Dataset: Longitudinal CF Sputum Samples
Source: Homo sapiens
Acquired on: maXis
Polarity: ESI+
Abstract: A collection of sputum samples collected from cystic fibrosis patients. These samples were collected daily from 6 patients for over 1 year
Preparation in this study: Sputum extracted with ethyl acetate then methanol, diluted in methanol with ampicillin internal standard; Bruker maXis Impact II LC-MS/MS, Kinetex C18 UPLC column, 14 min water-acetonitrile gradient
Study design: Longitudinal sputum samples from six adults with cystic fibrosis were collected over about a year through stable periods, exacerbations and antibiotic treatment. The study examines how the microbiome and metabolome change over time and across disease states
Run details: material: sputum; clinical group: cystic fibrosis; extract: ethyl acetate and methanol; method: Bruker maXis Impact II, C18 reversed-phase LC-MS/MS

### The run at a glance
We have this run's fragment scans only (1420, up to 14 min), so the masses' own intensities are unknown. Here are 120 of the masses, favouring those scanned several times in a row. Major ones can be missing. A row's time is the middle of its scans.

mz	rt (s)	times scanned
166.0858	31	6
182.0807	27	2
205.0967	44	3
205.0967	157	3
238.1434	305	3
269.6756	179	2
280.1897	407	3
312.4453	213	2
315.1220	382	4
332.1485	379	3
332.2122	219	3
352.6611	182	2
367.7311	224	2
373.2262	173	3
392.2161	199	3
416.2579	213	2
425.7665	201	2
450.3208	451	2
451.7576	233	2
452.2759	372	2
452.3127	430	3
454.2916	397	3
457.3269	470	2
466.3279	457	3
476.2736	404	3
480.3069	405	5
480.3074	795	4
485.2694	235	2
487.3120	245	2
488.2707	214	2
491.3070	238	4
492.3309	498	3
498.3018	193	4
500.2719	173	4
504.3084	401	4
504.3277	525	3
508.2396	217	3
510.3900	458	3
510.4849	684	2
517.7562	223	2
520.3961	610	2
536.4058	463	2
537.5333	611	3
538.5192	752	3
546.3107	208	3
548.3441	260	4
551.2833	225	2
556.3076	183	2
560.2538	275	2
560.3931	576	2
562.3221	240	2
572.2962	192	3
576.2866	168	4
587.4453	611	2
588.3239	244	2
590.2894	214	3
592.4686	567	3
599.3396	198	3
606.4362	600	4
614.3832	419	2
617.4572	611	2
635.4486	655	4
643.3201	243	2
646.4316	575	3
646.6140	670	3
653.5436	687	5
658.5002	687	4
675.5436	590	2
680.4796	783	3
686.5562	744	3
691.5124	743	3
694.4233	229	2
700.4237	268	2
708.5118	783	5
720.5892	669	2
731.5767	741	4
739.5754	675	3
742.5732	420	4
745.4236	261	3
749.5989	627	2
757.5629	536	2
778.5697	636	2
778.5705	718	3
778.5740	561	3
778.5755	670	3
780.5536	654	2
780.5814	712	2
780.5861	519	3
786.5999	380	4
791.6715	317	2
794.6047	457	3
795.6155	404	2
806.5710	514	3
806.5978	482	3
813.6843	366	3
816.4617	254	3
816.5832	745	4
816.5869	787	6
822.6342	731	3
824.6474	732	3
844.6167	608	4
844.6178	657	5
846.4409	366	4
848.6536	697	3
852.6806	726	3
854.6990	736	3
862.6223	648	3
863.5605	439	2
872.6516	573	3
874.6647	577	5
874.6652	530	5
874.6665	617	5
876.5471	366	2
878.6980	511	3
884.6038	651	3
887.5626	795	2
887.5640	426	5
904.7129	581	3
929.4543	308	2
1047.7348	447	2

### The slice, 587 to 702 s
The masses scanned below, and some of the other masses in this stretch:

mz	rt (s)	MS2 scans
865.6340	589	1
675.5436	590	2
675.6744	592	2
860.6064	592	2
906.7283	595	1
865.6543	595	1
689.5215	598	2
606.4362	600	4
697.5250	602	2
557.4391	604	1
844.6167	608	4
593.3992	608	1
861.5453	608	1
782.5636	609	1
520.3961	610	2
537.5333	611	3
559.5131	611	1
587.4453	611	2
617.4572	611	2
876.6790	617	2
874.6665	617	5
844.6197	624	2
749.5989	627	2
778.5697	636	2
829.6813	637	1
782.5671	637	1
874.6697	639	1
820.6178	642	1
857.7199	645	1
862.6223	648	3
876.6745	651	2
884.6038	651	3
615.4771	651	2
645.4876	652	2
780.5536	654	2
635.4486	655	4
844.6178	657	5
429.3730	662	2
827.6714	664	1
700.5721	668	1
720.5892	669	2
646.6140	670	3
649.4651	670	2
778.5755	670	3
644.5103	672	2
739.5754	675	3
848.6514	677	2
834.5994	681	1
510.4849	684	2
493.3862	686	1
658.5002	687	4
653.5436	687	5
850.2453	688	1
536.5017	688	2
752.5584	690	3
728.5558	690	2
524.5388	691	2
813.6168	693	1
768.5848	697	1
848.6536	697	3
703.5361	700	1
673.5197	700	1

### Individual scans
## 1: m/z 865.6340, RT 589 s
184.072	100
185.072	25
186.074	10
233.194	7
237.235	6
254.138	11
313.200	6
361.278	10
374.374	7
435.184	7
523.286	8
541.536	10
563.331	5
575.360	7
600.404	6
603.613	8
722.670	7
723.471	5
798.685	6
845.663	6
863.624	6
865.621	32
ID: Tentative composition C49H90N2O8P+.
Fragment ions:
  254.138: C13H20NO4+
  374.374: C26H48N+
  541.536: C38H69O+
  600.404: C32H59NO7P+
  603.613: C40H79N2O+
  723.471: C39H68N2O8P+

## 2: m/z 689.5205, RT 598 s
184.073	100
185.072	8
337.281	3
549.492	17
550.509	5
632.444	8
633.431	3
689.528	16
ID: Likely formula C37H73N2O7P ([M+H]+, ion C37H74N2O7P+). Confidence 0.76.

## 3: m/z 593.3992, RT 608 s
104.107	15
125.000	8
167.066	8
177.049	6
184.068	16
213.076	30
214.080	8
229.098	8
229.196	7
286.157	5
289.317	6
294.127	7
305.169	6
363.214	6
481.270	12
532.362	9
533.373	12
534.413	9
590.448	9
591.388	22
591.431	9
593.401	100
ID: Tentative composition C32H58NaO8+. This scan alone may not settle the call.

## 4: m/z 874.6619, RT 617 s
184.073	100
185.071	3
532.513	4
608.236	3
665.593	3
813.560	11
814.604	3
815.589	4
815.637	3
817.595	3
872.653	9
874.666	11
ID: Likely formula C52H92NO7P ([M+H]+, ion C52H93NO7P+). This scan alone may not settle the call. Confidence 0.73.
Fragment ions:
  815.589: C49H84O7P+ (loss of C3H9N)
  874.666: precursor

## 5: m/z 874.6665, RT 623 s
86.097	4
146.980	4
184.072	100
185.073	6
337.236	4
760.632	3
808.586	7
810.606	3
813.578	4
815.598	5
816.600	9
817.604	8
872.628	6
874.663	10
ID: Probably PC O-44:7, C52H92NO7P, as [M+H]+. This scan alone may not settle the call. Confidence 0.71.
Fragment ions:
  86.097: C5H12N+
  815.598: C49H84O7P+ (loss of C3H9N)
  817.604: C49H86O7P+ (loss of C3H7N)
  874.663: precursor

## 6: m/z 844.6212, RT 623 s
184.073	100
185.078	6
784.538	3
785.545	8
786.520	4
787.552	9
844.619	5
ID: Tentative composition C48H88NNaO7P+. Confidence 0.52.
Fragment ions:
  785.545: C45H79NaO7P+ (loss of C3H9N)
  787.552: C45H81NaO7P+ (loss of C3H7N)
  844.619: precursor

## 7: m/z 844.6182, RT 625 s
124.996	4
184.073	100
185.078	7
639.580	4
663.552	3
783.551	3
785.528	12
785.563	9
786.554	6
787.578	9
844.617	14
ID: Tentative composition C48H88NNaO7P+. This scan alone may not settle the call. Confidence 0.83.

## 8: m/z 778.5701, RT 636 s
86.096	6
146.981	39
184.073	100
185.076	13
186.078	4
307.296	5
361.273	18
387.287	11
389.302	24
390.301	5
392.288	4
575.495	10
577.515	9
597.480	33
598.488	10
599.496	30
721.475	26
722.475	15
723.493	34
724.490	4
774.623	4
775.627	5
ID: Tentative composition C45H81NO7P+. This scan alone may not settle the call. Confidence 0.72.
Fragment ions:
  86.096: C5H12N+
  307.296: C21H39O+
  361.273: C23H37O3+
  387.287: C25H39O3+
  389.302: C25H41O3+
  390.301: C24H40NO3+
  392.288: C20H43NO4P+
  577.515: C37H69O4+

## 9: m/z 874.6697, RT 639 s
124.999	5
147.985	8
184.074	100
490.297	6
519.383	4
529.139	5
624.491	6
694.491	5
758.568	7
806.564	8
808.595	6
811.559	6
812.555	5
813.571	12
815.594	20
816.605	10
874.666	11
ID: Probably PC O-44:7, C52H92NO7P, as [M+H]+. Confidence 0.77.
Fragment ions:
  124.999: C2H6O4P+
  808.595: C50H83NO5P+
  815.594: C49H84O7P+ (loss of C3H9N)
  874.666: precursor

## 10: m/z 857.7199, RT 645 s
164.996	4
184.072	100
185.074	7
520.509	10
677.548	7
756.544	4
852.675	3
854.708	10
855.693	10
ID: Tentative composition C50H99NO7P+. The selected precursor is its M+1 isotope peak. Confidence 0.50.

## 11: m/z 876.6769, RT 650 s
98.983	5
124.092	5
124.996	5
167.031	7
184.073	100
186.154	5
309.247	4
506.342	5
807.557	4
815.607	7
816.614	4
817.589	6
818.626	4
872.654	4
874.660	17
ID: A weak lead: PC O-44:6, C52H94NO7P, [M+H]+. Confidence 0.52.
Fragment ions:
  98.983: H4O4P+

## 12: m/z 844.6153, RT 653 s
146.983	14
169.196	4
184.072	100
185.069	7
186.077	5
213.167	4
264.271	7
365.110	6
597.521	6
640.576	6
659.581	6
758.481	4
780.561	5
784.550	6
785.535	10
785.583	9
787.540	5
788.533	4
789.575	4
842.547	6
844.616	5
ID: A weak lead: PC O-42:8, C50H86NO7P, [M+H]+. This scan alone may not settle the call. Confidence 0.61.
Fragment ions:
  146.983: C4H4O4P+
  169.196: C12H25+
  597.521: C40H69O3+
  780.561: C48H79NO5P+
  785.583: C48H82O6P+ (loss of C2H5NO)
  789.575: C47H82O7P+ (loss of C3H5N)
  844.616: precursor

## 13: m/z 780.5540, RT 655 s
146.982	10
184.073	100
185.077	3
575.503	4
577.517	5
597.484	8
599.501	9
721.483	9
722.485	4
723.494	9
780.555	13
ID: Tentative composition C42H80NNaO8P+. Confidence 0.62.
Fragment ions:
  146.982: C2H5NaO4P+
  723.494: C39H73NaO8P+ (loss of C3H7N)
  780.555: precursor

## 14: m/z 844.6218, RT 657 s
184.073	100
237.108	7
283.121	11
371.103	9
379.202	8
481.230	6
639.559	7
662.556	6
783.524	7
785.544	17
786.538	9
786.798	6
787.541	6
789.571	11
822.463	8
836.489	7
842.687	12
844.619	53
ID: Tentative composition C48H88NNaO7P+. Confidence 0.52.
Fragment ions:
  237.108: C11H18NaO4+
  785.544: C45H79NaO7P+ (loss of C3H9N)
  786.538: C44H78NNaO7P+ (loss of C4H10)
  844.619: precursor

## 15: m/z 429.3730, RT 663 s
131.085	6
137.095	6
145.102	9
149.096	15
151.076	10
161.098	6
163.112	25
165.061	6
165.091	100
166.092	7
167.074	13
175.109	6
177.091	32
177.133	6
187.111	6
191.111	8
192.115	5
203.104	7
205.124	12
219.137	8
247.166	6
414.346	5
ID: Tentative composition C29H49O2+. Confidence 0.62.
Fragment ions:
  131.085: C10H11+
  137.095: C9H13O+
  145.102: C11H13+
  149.096: C10H13O+
  151.076: C9H11O2+
  163.112: C11H15O+
  165.091: C10H13O2+
  175.109: C12H15O+
  177.091: C11H13O2+
  187.111: C13H15O+
  219.137: C14H19O2+
  247.166: C16H23O2+

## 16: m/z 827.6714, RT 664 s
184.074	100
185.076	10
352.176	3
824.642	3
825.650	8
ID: A weak lead: PC O-40:3, C48H92NO7P, [M+H]+. The selected precursor is its M+1 isotope peak. Confidence 0.59.

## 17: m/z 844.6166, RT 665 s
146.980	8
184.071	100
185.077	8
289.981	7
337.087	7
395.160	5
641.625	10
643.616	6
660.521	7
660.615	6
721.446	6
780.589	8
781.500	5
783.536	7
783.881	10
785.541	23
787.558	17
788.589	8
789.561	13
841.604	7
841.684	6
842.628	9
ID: Tentative composition C48H88NNaO7P+. Confidence 0.52.
Fragment ions:
  146.980: C2H5NaO4P+
  641.625: C44H81O2+
  785.541: C45H79NaO7P+ (loss of C3H9N)
  787.558: C45H81NaO7P+ (loss of C3H7N)

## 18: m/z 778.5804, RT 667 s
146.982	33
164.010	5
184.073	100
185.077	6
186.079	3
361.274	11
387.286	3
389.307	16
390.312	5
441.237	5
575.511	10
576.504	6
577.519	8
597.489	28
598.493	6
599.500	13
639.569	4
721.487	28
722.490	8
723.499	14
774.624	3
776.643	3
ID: Tentative composition C45H81NO7P+. This scan alone may not settle the call. Confidence 0.73.
Fragment ions:
  164.010: C4H7NO4P+
  361.274: C23H37O3+
  441.237: C23H38O6P+
  576.504: C33H71NO4P+
  599.500: C39H67O4+

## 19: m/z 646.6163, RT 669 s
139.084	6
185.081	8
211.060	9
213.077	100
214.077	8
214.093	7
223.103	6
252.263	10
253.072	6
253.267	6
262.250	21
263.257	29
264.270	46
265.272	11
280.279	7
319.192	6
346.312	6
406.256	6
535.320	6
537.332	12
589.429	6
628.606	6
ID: Composition C42H80NO3+; not identified further. This scan alone may not settle the call.

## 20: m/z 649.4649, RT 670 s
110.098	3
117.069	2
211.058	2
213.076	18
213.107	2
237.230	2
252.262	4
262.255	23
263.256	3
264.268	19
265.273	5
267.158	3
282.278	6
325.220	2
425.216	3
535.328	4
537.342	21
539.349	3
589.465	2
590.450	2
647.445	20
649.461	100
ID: Tentative composition C38H65O8+. This scan alone may not settle the call.

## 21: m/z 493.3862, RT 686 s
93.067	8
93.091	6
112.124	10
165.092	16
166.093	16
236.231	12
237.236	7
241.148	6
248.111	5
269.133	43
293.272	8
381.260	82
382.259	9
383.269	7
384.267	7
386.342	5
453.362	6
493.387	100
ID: Likely formula C28H54O5 ([M+Na]+, ion C28H54NaO5+). This scan alone may not settle the call. Confidence 0.78.
Fragment ions:
  381.260: C20H38NaO5+
  493.387: precursor
Possible structures for C28H54O5 [M+Na]+ (probability):
  2-ethylhexyl 6-[6-(2-ethylhexoxy)-6-oxohexoxy]hexanoate, CCCCC(CC)COC(=O)CCCCCOCCCCCC(=O)OCC(CC)CCCC, p=0.17
  none of these, p=0.83

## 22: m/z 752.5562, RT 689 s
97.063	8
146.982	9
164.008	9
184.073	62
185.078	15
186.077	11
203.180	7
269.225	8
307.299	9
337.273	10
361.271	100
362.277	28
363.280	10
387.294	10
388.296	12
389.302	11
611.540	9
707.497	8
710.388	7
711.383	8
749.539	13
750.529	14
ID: Composition C43H79NO7P+; not identified further. Confidence 0.93. Likely class: Glycerophospholipids.
Fragment ions:
  146.982: C4H4O4P+
  269.225: C20H29+
  307.299: C21H39O+
  337.273: C21H37O3+
  361.271: C23H37O3+
  389.302: C25H41O3+
  611.540: C41H71O3+
  707.497: C41H72O7P+ (loss of C2H7N)

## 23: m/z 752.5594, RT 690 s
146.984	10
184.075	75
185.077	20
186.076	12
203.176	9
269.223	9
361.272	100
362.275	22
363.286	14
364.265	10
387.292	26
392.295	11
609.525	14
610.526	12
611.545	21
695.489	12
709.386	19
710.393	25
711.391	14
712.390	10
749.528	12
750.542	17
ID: Composition C43H79NO7P+; not identified further. Confidence 0.93. Likely class: Glycerophospholipids.
Fragment ions:
  146.984: C4H4O4P+
  186.076: C8H12NO4+
  269.223: C20H29+
  361.272: C23H37O3+
  363.286: C23H39O3+
  392.295: C27H38NO+
  609.525: C41H69O3+
  610.526: C37H73NO3P+

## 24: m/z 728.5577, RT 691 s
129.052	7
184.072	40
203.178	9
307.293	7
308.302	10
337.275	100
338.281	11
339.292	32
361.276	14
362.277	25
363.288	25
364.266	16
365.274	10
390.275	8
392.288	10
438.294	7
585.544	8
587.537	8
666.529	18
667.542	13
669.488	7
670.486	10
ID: Composition C41H79NO7P+; not identified further. Confidence 0.98. Likely class: Glycerophospholipids.
Fragment ions:
  203.178: C15H23+
  362.277: C19H41NO3P+
  363.288: C23H39O3+
  392.288: C20H43NO4P+
  438.294: C21H45NO6P+
  587.537: C39H71O3+
  669.488: C38H70O7P+ (loss of C3H9N)

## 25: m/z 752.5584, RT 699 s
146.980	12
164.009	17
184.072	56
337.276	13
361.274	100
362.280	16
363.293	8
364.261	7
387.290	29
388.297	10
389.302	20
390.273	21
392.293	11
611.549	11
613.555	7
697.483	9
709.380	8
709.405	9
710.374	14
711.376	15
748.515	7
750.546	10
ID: Composition C43H79NO7P+; not identified further. Confidence 0.93. Likely class: Glycerophospholipids.
Fragment ions:
  164.009: C4H7NO4P+
  361.274: C23H37O3+
  389.302: C25H41O3+
  390.273: C20H41NO4P+
  611.549: C38H76O3P+
  613.555: C41H73O3+

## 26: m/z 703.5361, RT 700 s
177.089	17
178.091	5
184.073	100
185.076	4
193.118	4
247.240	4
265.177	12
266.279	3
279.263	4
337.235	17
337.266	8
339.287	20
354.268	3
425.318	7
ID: Tentative composition C38H76N2O7P+. Confidence 0.58.
Fragment ions:
  177.089: C11H13O2+
  193.118: C7H17N2O4+
  265.177: C16H25O3+
  337.235: C20H33O4+
  339.287: C21H39O3+

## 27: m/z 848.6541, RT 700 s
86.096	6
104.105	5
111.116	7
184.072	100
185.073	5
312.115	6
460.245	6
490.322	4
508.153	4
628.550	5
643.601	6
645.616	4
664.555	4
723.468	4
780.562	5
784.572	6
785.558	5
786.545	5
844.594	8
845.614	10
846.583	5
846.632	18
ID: ether phosphatidylcholine; PC O-42:6; C50H90NO7P; [M+H]+.
Fragment ions:
  86.096: C5H12N+
  111.116: C8H15+
  643.601: C43H79O3+
  645.616: C43H81O3+

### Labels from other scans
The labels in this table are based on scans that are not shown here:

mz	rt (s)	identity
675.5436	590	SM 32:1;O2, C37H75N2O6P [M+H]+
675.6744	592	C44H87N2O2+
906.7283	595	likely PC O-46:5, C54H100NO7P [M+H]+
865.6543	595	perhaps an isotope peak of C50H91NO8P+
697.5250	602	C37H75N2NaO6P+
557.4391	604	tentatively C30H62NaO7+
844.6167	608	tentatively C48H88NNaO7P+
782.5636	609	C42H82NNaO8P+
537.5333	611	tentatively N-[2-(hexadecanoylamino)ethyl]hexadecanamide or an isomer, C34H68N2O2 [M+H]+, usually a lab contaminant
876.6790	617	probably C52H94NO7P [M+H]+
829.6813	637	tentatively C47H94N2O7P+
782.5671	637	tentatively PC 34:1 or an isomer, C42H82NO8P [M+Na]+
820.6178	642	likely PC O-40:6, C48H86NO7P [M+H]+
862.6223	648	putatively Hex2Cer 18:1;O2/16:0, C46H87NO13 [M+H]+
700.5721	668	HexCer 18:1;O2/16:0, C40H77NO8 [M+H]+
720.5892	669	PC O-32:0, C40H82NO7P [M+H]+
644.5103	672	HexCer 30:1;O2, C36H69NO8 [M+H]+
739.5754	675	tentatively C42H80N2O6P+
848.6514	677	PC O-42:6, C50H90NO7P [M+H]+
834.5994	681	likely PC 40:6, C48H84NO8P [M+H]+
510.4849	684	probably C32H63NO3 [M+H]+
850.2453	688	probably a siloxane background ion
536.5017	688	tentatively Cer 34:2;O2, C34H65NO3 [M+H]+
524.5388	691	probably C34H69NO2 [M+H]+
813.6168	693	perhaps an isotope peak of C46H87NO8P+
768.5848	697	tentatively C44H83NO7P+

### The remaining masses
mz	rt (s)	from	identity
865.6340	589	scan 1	tentatively C49H90N2O8P+
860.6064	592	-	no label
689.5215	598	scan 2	probably C37H73N2O7P [M+H]+
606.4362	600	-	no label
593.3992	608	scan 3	tentatively C32H58NaO8+
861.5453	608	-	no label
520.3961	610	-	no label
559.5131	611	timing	probably [M+Na]+ of the molecule that gives 537.5333 (tentatively N-[2-(hexadecanoylamino)ethyl]hexadecanamide or an isomer), usually a lab contaminant
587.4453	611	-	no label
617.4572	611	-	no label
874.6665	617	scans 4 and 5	likely PC O-44:7, C52H92NO7P [M+H]+
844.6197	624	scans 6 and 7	tentatively C48H88NNaO7P+
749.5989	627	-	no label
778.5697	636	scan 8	tentatively C45H81NO7P+
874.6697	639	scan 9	likely PC O-44:7, C52H92NO7P [M+H]+
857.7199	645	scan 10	perhaps an isotope peak of C50H99NO7P+
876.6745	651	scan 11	tentatively PC O-44:6, C52H94NO7P [M+H]+
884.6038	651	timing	probably [M+Na]+ of the molecule that gives 862.6223 (putatively Hex2Cer 18:1;O2/16:0)
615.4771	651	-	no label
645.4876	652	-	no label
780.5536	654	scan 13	tentatively C42H80NNaO8P+
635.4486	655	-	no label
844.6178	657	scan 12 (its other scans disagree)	tentatively PC O-42:8, C50H86NO7P [M+H]+
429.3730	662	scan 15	tentatively C29H49O2+
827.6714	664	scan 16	perhaps an isotope peak of C48H93NO7P+
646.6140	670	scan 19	probably C42H80NO3+
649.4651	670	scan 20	tentatively C38H65O8+
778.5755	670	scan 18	tentatively C45H81NO7P+
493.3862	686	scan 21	probably C28H54O5 [M+Na]+
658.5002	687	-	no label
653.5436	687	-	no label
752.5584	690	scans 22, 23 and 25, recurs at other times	C43H79NO7P+ (perhaps background, or a peak's tail)
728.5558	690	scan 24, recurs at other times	C41H79NO7P+ (perhaps background, or a peak's tail)
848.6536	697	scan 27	PC O-42:6, C50H90NO7P [M+H]+
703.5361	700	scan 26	tentatively C38H76N2O7P+
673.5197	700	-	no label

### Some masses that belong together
- At 611 s, 2 masses probably come from one molecule, tentatively N-[2-(hexadecanoylamino)ethyl]hexadecanamide or an isomer (C34H68N2O2), usually a lab contaminant: 537.5333 [M+H]+ and 559.5131 [M+Na]+.
- At 648 s, 2 masses probably come from one molecule, putatively Hex2Cer 18:1;O2/16:0 (C46H87NO13): 862.6223 [M+H]+ and 884.6038 [M+Na]+.